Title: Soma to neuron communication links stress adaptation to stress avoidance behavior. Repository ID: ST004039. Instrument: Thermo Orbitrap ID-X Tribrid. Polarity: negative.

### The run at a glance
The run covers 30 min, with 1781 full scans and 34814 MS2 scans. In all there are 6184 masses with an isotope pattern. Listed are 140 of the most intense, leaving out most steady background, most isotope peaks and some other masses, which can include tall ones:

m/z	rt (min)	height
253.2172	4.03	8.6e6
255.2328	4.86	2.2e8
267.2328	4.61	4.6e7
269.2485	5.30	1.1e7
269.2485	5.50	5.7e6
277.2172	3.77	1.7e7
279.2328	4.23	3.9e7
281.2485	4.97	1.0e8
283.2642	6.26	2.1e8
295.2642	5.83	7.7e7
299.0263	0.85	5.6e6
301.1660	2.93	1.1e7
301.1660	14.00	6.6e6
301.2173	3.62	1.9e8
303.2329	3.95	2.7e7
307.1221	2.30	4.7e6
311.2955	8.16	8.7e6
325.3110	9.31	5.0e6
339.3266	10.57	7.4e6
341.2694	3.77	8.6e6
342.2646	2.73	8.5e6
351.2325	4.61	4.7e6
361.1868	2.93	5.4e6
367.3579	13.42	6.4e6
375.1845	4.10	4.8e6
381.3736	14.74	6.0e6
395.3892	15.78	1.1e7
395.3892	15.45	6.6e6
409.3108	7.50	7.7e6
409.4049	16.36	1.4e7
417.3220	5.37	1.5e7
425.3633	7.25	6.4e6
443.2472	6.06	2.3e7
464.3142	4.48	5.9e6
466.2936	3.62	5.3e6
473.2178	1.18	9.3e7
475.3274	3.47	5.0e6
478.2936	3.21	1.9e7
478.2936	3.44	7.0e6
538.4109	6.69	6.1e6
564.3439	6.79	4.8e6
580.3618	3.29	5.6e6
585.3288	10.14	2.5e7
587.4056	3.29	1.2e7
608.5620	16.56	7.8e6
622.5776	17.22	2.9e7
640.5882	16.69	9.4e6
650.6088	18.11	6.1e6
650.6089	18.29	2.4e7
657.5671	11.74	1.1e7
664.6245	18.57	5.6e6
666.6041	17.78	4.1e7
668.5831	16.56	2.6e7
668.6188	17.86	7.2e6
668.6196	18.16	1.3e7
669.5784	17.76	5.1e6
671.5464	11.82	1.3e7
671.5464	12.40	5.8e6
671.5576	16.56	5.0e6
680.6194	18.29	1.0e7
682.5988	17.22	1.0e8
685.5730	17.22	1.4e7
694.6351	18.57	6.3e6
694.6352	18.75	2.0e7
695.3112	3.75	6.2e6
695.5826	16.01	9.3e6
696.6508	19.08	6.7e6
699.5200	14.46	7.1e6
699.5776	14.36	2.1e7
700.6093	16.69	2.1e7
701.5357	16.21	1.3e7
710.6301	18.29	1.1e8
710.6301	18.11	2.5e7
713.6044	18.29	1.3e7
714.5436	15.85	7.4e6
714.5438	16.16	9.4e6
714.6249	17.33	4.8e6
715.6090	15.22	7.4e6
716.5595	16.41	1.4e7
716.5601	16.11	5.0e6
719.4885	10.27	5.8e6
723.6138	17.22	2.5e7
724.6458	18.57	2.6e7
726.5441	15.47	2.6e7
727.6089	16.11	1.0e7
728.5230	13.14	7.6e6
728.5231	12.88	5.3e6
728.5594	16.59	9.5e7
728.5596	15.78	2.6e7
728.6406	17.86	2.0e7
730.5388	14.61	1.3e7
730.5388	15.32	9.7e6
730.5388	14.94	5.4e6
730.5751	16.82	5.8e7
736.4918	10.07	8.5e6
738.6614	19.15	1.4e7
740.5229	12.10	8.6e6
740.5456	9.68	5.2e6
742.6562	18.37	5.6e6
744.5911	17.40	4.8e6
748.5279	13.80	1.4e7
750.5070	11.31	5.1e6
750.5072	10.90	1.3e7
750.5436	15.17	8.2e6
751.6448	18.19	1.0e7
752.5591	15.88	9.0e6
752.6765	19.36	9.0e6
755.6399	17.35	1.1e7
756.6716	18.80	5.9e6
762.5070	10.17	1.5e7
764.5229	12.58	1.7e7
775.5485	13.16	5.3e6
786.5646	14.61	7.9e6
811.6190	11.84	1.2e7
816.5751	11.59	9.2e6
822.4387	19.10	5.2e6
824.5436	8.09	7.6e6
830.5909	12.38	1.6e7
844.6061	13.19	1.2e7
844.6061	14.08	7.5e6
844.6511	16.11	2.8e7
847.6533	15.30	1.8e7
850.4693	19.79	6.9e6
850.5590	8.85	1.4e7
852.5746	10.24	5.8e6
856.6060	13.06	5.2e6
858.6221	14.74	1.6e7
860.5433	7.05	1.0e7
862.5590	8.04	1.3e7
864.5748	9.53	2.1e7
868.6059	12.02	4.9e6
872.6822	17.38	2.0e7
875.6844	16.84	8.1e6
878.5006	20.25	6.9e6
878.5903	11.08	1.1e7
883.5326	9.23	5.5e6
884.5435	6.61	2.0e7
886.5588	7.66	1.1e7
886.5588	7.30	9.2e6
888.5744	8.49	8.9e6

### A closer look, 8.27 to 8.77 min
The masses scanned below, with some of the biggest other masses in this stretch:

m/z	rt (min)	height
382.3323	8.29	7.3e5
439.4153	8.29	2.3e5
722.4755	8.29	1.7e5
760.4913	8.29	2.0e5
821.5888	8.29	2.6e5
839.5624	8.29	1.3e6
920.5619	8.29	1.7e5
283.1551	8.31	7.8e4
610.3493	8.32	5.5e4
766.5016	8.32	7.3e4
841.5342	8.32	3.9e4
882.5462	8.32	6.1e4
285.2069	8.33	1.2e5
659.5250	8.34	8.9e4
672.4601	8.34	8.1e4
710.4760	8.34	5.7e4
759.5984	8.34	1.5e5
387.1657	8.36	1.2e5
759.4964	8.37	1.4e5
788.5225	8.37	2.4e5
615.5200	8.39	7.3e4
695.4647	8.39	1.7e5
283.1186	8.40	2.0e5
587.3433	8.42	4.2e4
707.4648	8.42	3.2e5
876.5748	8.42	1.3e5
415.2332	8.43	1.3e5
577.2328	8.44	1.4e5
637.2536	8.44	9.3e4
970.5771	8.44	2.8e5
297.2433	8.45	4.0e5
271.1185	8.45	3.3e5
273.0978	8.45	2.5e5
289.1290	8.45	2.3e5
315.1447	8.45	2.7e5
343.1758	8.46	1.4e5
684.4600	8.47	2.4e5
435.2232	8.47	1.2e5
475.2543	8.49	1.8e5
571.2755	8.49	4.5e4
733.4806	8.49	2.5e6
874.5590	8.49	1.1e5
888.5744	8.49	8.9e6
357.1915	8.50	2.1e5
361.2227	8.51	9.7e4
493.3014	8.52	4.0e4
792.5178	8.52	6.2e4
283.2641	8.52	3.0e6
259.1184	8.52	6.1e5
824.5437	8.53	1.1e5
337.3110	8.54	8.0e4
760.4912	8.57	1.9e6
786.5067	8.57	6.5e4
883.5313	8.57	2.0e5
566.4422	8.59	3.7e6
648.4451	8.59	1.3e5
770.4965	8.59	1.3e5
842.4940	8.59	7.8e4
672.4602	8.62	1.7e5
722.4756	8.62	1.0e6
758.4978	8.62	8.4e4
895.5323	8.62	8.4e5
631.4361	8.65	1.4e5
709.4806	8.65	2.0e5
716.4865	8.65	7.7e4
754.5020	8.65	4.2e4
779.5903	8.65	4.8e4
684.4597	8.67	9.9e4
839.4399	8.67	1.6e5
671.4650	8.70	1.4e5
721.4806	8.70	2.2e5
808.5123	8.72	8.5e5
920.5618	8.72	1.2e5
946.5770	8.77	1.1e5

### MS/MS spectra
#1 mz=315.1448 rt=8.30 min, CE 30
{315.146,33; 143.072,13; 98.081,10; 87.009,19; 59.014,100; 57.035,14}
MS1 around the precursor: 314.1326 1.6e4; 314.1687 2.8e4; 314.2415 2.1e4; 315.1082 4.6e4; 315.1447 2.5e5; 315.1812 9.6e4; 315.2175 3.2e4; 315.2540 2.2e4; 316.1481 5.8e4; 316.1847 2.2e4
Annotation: Tentative composition C15H23O7-. This scan alone may not settle the call. Estimated probability 0.84.
Assigned peaks:
  315.146: C15H23O7- precursor
  143.072: C7H11O3- loss of C8H12O4
  87.009: C3H3O3-
  59.014: C2H3O2-
  57.035: C3H5O-

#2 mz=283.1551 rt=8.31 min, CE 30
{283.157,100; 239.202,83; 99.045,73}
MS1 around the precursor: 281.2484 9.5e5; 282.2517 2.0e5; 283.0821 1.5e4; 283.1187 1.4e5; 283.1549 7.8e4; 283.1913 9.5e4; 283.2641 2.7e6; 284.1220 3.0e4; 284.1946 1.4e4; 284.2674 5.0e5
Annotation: Tentative composition C15H23O5-. The spectrum may be mixed.

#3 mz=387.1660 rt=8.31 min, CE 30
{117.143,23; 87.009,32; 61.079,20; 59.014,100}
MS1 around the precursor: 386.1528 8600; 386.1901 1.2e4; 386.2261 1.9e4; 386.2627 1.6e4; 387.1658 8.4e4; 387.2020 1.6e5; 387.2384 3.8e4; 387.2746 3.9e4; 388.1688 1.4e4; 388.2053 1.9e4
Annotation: Tentative composition C18H27O9-. This scan alone may not settle the call. Estimated probability 0.90. The spectrum may be mixed.
Assigned peaks:
  87.009: C3H3O3-
  59.014: C2H3O2-

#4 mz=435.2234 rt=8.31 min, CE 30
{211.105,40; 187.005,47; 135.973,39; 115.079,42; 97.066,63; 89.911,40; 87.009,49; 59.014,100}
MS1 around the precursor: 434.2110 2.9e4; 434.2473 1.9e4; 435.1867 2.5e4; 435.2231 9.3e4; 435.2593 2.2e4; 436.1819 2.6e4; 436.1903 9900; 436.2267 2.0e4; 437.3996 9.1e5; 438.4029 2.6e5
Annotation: Tentative composition C20H35O10-. This scan alone may not settle the call. Estimated probability 0.83.
Assigned peaks:
  97.066: C6H9O-
  87.009: C3H3O3-
  59.014: C2H3O2-

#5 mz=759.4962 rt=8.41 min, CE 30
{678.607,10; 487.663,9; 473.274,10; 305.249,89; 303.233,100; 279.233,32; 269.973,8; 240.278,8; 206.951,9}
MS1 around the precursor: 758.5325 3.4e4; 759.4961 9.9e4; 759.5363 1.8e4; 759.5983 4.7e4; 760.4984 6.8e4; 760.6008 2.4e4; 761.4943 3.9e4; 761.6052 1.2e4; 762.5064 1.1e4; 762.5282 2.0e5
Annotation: The ion is C44H72O8P-. Estimated probability 0.99.
Assigned peaks:
  305.249: C20H33O2-
  303.233: C20H31O2-
  279.233: C18H31O2-

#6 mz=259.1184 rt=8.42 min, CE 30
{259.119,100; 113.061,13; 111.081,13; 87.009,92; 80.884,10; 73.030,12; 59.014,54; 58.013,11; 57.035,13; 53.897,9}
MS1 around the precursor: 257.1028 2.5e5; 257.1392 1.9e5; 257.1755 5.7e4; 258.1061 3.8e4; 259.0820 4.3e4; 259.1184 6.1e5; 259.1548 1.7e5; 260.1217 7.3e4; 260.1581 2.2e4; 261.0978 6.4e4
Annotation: The ion is C12H19O6-. Estimated probability 1.00.
Assigned peaks:
  259.119: C12H19O6- precursor
  113.061: C6H9O2- loss of C6H10O4
  111.081: C7H11O- loss of C5H8O5
  87.009: C3H3O3- loss of C9H16O3
  73.030: C3H5O2- loss of C9H14O4
  59.014: C2H3O2-
  57.035: C3H5O-

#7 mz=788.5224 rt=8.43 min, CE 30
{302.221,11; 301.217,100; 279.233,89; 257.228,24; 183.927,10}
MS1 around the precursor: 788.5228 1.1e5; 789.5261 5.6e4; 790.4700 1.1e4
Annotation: The ion is C45H75NO8P-. Estimated probability 0.97.
Chance of each structure for C45H76NO8P [M-H]-:
  0.10 CCC=CCC=CCC=CCC=CCC=CCCCC(=O)OC(COC(=O)CCCCCCCC=CCC=CCCCCC)COP(=O)(O)OCCN(C)C
  0.04 CCC=CCC=CCC=CCC=CCC=CCCCC(=O)OCC(COP(=O)(O)OCCN(C)C)OC(=O)CCCCCCCC=CCC=CCCCCC
  0.86 something else
Assigned peaks:
  301.217: C20H29O2-
  279.233: C18H31O2-
  257.228: C19H29-

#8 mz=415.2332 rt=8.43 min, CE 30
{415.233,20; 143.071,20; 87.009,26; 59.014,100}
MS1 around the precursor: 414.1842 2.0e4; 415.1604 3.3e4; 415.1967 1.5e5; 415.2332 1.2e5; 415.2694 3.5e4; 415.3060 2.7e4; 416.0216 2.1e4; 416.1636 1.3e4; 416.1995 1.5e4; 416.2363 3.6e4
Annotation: The ion is C21H35O8-. Estimated probability 0.98.
Assigned peaks:
  415.233: C21H35O8- precursor
  143.071: C7H11O3-
  87.009: C3H3O3-
  59.014: C2H3O2-

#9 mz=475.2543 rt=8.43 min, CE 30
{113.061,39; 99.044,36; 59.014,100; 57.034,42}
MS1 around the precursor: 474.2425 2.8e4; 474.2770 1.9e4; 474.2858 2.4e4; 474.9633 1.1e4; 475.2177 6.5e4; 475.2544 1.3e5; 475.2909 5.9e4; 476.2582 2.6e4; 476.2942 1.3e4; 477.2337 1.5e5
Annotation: The ion is C23H39O10-. Estimated probability 0.94.
Assigned peaks:
  113.061: C6H9O2-
  99.044: C5H7O2-
  59.014: C2H3O2-
  57.034: C3H5O-

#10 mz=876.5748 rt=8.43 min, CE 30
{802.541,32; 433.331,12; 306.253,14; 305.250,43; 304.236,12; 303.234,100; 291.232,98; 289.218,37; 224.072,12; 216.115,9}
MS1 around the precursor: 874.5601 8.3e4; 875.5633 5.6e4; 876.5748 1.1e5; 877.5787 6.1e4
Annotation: phosphatidylcholine; PC 39:7; C47H80NO8P; [M+CH3COO]-. Sum composition; the individual chains are not resolved.
Assigned peaks:
  802.541: C46H77NO8P- loss of C3H6O2
  433.331: C27H45O4-
  303.234: C20H31O2-
  291.232: C19H31O2-
  289.218: C19H29O2-
  224.072: C14H10NO2-

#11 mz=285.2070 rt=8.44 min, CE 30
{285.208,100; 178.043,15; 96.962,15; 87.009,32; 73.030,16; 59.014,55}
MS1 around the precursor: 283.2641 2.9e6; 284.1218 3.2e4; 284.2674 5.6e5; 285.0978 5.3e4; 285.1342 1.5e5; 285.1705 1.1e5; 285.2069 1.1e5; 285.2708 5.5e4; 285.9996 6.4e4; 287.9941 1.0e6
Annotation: The ion is C16H29O4-. Estimated probability 0.96.
Assigned peaks:
  285.208: C16H29O4- precursor
  87.009: C3H3O3- loss of C13H26O
  73.030: C3H5O2-
  59.014: C2H3O2-

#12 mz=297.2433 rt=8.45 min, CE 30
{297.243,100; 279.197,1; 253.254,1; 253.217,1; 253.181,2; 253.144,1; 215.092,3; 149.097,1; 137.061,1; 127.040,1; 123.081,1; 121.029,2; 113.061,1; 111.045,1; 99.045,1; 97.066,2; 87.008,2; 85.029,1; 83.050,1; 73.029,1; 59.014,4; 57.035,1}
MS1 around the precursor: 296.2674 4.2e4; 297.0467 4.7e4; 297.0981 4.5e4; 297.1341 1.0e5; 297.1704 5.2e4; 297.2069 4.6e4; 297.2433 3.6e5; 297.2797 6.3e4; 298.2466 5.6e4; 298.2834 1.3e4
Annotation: The ion is C18H33O3-. Estimated probability 0.99.
Assigned peaks:
  297.243: C18H33O3- precursor
  253.254: C17H33O- loss of CO2
  253.217: C16H29O2- loss of C2H4O
  253.181: C15H25O3- loss of C3H8
  149.097: C10H13O-
  137.061: C8H9O2-
  127.040: C6H7O3- loss of C12H26
  123.081: C8H11O- loss of C10H22O2
  113.061: C6H9O2- loss of C12H24O
  111.045: C6H7O2- loss of C12H26O
  99.045: C5H7O2- loss of C13H26O
  97.066: C6H9O-
  87.008: C3H3O3-
  85.029: C4H5O2-
  83.050: C5H7O-
  73.029: C3H5O2-
  59.014: C2H3O2-
  57.035: C3H5O-

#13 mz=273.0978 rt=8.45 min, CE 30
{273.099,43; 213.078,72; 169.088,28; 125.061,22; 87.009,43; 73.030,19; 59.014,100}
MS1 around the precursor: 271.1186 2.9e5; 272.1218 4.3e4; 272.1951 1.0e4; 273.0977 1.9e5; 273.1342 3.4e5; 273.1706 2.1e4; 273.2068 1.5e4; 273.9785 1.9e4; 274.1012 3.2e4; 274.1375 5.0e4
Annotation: The ion is C12H17O7-. Estimated probability 0.99.
Assigned peaks:
  273.099: C12H17O7- precursor
  213.078: C10H13O5- loss of C2H4O2
  169.088: C9H13O3- loss of C3H4O4
  125.061: C7H9O2- loss of C5H8O5
  87.009: C3H3O3- loss of C9H14O4
  73.030: C3H5O2-
  59.014: C2H3O2-

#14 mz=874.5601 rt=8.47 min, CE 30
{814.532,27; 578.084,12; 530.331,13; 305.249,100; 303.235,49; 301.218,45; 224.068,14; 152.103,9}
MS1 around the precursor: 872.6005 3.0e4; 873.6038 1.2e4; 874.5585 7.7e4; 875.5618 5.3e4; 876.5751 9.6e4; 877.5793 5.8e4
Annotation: C49H81NO10P-; most likely C48H80NO8P as [M+HCOO]-. No structure assigned. Estimated probability 0.98.
Assigned peaks:
  305.249: C20H33O2-
  301.218: C20H29O2-
  224.068: C7H15NO5P-

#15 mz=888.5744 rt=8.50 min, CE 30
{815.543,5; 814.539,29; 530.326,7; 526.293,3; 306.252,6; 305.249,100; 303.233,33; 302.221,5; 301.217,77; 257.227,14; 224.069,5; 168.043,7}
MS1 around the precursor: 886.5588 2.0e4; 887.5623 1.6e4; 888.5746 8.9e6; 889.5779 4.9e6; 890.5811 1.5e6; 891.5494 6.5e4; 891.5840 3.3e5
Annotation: Level 3: PC 40:8 | C48H80NO8P | [M+CH3COO]-. Sum composition; the individual chains are not resolved.
Assigned peaks:
  814.539: C47H77NO8P- loss of C3H6O2
  530.326: C27H49NO7P-
  305.249: C20H33O2-
  303.233: C20H31O2-
  301.217: C20H29O2-
  257.227: C19H29-
  224.069: C7H15NO5P-
  168.043: C4H11NO4P-

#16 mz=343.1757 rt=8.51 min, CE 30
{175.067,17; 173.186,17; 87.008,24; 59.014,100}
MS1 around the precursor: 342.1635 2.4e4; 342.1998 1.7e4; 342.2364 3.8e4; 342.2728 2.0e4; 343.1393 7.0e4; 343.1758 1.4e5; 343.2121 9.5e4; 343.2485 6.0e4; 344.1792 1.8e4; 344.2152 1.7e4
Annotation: The ion is C17H27O7-. Estimated probability 0.91.
Assigned peaks:
  87.008: C3H3O3-
  59.014: C2H3O2-

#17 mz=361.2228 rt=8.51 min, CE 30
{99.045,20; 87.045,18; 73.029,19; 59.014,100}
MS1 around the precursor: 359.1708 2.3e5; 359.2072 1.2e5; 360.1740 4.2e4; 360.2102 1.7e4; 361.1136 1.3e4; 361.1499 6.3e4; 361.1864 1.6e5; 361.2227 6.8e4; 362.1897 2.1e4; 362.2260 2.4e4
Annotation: The ion is C18H33O7-. Estimated probability 0.99.
Assigned peaks:
  99.045: C5H7O2-
  87.045: C4H7O2-
  73.029: C3H5O2-
  59.014: C2H3O2-

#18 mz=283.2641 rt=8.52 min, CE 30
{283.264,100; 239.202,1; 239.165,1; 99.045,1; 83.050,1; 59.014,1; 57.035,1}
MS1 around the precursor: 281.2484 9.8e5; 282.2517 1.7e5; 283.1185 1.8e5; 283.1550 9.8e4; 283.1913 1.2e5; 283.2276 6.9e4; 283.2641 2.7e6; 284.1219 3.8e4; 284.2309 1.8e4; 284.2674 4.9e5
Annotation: The ion is C18H35O2-. May be an in-source fragment. Estimated probability 1.00.
Assigned peaks:
  283.264: C18H35O2- precursor
  239.202: C15H27O2- loss of C3H8
  99.045: C5H7O2- loss of C13H28
  83.050: C5H7O-
  59.014: C2H3O2-
  57.035: C3H5O-

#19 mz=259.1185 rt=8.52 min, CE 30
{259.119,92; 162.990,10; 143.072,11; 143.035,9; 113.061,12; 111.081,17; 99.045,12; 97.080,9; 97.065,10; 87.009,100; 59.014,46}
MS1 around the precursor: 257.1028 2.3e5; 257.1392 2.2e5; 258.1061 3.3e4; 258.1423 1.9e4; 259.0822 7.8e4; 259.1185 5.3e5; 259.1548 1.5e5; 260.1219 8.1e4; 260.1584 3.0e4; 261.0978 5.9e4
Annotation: The ion is C12H19O6-. Estimated probability 1.00.
Assigned peaks:
  259.119: C12H19O6- precursor
  143.072: C7H11O3- loss of C5H8O3
  143.035: C6H7O4- loss of C6H12O2
  113.061: C6H9O2- loss of C6H10O4
  111.081: C7H11O- loss of C5H8O5
  99.045: C5H7O2- loss of C7H12O4
  97.065: C6H9O- loss of C6H10O5
  87.009: C3H3O3- loss of C9H16O3
  59.014: C2H3O2-

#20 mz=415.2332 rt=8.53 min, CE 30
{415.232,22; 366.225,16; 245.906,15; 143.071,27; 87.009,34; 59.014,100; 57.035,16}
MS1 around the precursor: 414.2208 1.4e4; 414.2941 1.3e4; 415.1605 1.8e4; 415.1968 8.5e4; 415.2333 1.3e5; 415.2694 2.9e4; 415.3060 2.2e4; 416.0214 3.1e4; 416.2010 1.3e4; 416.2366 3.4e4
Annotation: The ion is C21H35O8-. Estimated probability 0.98.
Assigned peaks:
  415.232: C21H35O8- precursor
  143.071: C7H11O3-
  87.009: C3H3O3-
  59.014: C2H3O2-
  57.035: C3H5O-

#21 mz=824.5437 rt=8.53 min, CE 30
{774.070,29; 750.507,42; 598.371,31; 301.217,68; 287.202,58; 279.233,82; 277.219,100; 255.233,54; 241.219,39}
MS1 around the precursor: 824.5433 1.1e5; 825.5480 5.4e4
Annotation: The fragments point to phosphatidylcholine: PC 16:0_19:5, C43H76NO8P, [M+CH3COO]-.
Assigned peaks:
  750.507: C42H73NO8P- loss of C3H6O2
  301.217: C20H29O2-
  287.202: C19H27O2-
  279.233: C18H31O2-
  255.233: C16H31O2-

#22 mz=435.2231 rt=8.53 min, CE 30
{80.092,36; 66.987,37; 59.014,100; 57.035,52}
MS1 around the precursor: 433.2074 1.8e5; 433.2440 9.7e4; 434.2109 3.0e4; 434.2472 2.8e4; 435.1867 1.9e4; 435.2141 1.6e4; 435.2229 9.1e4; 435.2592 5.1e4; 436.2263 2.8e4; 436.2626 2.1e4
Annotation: The ion is C20H35O10-. This ion alone may not settle the call. Estimated probability 0.96.
Assigned peaks:
  59.014: C2H3O2-
  57.035: C3H5O-

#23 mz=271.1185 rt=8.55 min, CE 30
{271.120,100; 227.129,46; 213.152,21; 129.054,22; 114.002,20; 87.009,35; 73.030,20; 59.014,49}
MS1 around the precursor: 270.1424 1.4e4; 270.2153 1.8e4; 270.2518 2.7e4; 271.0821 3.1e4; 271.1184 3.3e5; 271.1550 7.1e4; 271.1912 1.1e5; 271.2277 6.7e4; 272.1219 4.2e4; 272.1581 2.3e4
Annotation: The ion is C13H19O6-. Estimated probability 0.99.
Assigned peaks:
  271.120: C13H19O6- precursor
  227.129: C12H19O4- loss of CO2
  87.009: C3H3O3- loss of C10H16O3
  73.030: C3H5O2- loss of C10H14O4
  59.014: C2H3O2-

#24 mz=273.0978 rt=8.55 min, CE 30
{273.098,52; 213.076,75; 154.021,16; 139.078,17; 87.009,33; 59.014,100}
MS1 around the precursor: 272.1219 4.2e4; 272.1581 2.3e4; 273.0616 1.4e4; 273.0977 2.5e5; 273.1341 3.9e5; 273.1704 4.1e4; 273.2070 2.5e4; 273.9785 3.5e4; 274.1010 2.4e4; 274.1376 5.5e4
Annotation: The ion is C12H17O7-. Estimated probability 0.93.
Assigned peaks:
  273.098: C12H17O7- precursor
  213.076: C10H13O5- loss of C2H4O2
  87.009: C3H3O3- loss of C9H14O4
  59.014: C2H3O2-

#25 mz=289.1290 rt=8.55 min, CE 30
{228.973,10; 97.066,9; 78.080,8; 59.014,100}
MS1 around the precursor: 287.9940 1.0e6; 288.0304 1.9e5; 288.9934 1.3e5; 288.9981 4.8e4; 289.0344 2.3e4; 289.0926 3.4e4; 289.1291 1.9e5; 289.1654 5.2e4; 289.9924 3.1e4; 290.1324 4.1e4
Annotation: The ion is C13H21O7-. Estimated probability 0.97.
Assigned peaks:
  97.066: C6H9O- loss of C7H12O6
  59.014: C2H3O2-

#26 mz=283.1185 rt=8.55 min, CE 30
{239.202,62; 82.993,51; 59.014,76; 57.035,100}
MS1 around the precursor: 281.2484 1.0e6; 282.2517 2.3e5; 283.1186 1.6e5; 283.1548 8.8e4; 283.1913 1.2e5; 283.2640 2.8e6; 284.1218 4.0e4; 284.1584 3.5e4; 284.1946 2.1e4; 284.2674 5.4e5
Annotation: The ion is C14H19O6-. Estimated probability 0.92.
Assigned peaks:
  59.014: C2H3O2-
  57.035: C3H5O-

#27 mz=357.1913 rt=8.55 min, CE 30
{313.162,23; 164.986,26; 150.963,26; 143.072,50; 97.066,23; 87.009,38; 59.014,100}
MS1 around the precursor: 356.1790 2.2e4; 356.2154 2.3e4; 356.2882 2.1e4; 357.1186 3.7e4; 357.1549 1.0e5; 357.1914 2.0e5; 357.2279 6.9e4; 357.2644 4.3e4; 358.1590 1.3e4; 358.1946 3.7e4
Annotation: The ion is C18H29O7-. Estimated probability 0.99.
Assigned peaks:
  143.072: C7H11O3-
  97.066: C6H9O-
  87.009: C3H3O3-
  59.014: C2H3O2-

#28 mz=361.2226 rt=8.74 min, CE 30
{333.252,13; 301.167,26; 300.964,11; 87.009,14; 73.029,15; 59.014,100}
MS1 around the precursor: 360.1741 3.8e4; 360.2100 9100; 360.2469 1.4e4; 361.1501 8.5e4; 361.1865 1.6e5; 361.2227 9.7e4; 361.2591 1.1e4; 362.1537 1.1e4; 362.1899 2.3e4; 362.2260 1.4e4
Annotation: The ion is C18H33O7-. Estimated probability 0.97.
Assigned peaks:
  87.009: C3H3O3-
  73.029: C3H5O2-
  59.014: C2H3O2-

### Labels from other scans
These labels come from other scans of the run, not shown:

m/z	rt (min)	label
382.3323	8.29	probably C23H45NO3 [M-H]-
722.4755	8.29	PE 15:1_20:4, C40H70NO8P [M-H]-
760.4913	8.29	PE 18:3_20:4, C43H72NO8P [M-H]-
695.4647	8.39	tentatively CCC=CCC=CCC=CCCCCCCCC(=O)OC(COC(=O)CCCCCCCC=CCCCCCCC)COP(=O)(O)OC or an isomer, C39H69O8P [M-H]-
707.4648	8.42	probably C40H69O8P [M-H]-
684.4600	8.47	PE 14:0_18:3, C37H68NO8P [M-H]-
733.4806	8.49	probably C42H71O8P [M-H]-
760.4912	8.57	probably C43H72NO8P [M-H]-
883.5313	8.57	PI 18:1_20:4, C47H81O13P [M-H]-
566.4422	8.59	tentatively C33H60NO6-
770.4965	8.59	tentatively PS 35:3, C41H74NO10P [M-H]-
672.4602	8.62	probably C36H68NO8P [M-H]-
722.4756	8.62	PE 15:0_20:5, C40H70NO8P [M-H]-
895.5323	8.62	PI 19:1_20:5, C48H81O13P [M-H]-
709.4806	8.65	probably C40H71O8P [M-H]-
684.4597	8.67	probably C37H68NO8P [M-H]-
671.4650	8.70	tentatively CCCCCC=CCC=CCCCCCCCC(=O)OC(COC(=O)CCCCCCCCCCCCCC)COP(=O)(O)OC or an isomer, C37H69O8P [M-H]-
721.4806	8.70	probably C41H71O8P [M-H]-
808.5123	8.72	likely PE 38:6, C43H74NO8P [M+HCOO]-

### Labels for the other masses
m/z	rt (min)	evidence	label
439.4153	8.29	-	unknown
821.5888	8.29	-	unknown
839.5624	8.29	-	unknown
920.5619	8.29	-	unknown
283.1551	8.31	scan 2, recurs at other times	tentatively C15H23O5- (the spectrum may be mixed) (perhaps background, or a peak's tail)
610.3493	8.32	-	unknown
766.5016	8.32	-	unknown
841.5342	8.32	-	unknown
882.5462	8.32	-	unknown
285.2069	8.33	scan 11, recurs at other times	C16H29O4- (perhaps background, or a peak's tail)
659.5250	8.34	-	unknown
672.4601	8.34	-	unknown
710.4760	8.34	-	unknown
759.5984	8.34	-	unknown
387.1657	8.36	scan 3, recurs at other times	tentatively C18H27O9- (the spectrum may be mixed) (perhaps background, or a peak's tail)
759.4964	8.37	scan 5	C44H72O8P-
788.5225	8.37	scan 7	C45H75NO8P-
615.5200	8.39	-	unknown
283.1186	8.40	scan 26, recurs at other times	C14H19O6- (perhaps background, or a peak's tail)
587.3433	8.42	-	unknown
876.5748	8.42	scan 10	PC 39:7, C47H80NO8P [M+CH3COO]-
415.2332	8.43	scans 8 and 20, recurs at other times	C21H35O8- (perhaps background, or a peak's tail)
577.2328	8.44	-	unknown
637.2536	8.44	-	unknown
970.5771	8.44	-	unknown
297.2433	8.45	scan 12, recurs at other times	C18H33O3- (perhaps background, or a peak's tail)
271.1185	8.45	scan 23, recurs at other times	C13H19O6- (perhaps background, or a peak's tail)
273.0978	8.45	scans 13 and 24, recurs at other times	C12H17O7- (perhaps background, or a peak's tail)
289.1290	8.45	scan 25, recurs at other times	C13H21O7- (perhaps background, or a peak's tail)
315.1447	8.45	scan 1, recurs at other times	tentatively C15H23O7- (perhaps background, or a peak's tail)
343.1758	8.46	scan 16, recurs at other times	C17H27O7- (perhaps background, or a peak's tail)
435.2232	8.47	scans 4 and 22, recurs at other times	tentatively C20H35O10- (perhaps background, or a peak's tail)
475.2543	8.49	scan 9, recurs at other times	C23H39O10- (perhaps background, or a peak's tail)
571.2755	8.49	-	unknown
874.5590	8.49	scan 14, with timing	probably [M+HCOO]- of the molecule that gives 888.5744 (PC 40:8)
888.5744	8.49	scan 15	PC 40:8, C48H80NO8P [M+CH3COO]-
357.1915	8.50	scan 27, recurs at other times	C18H29O7- (perhaps background, or a peak's tail)
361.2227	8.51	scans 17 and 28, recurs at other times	C18H33O7- (perhaps background, or a peak's tail)
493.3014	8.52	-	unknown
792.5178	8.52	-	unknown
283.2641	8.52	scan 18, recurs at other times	C18H35O2- (perhaps background, or a peak's tail)
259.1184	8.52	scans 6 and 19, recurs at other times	C12H19O6- (perhaps background, or a peak's tail)
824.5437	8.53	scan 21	PC 16:0_19:5, C43H76NO8P [M+CH3COO]-
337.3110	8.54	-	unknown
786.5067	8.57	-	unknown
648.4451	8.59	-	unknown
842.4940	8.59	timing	probably [M-H+CH3COONa]- of the molecule that gives 760.4912 (C43H72NO8P)
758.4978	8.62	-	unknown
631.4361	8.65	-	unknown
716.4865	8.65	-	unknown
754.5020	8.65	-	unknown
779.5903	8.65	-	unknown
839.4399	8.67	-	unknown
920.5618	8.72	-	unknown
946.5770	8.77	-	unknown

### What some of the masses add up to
- At 8.49 min, 2 masses probably come from one molecule, PC 40:8 (C48H80NO8P): 888.5744 [M+CH3COO]- and 874.5590 [M+HCOO]-.
- At 8.57 min, 2 masses probably come from one molecule, C43H72NO8P: 760.4912 [M-H]- and 842.4940 [M-H+CH3COONa]-.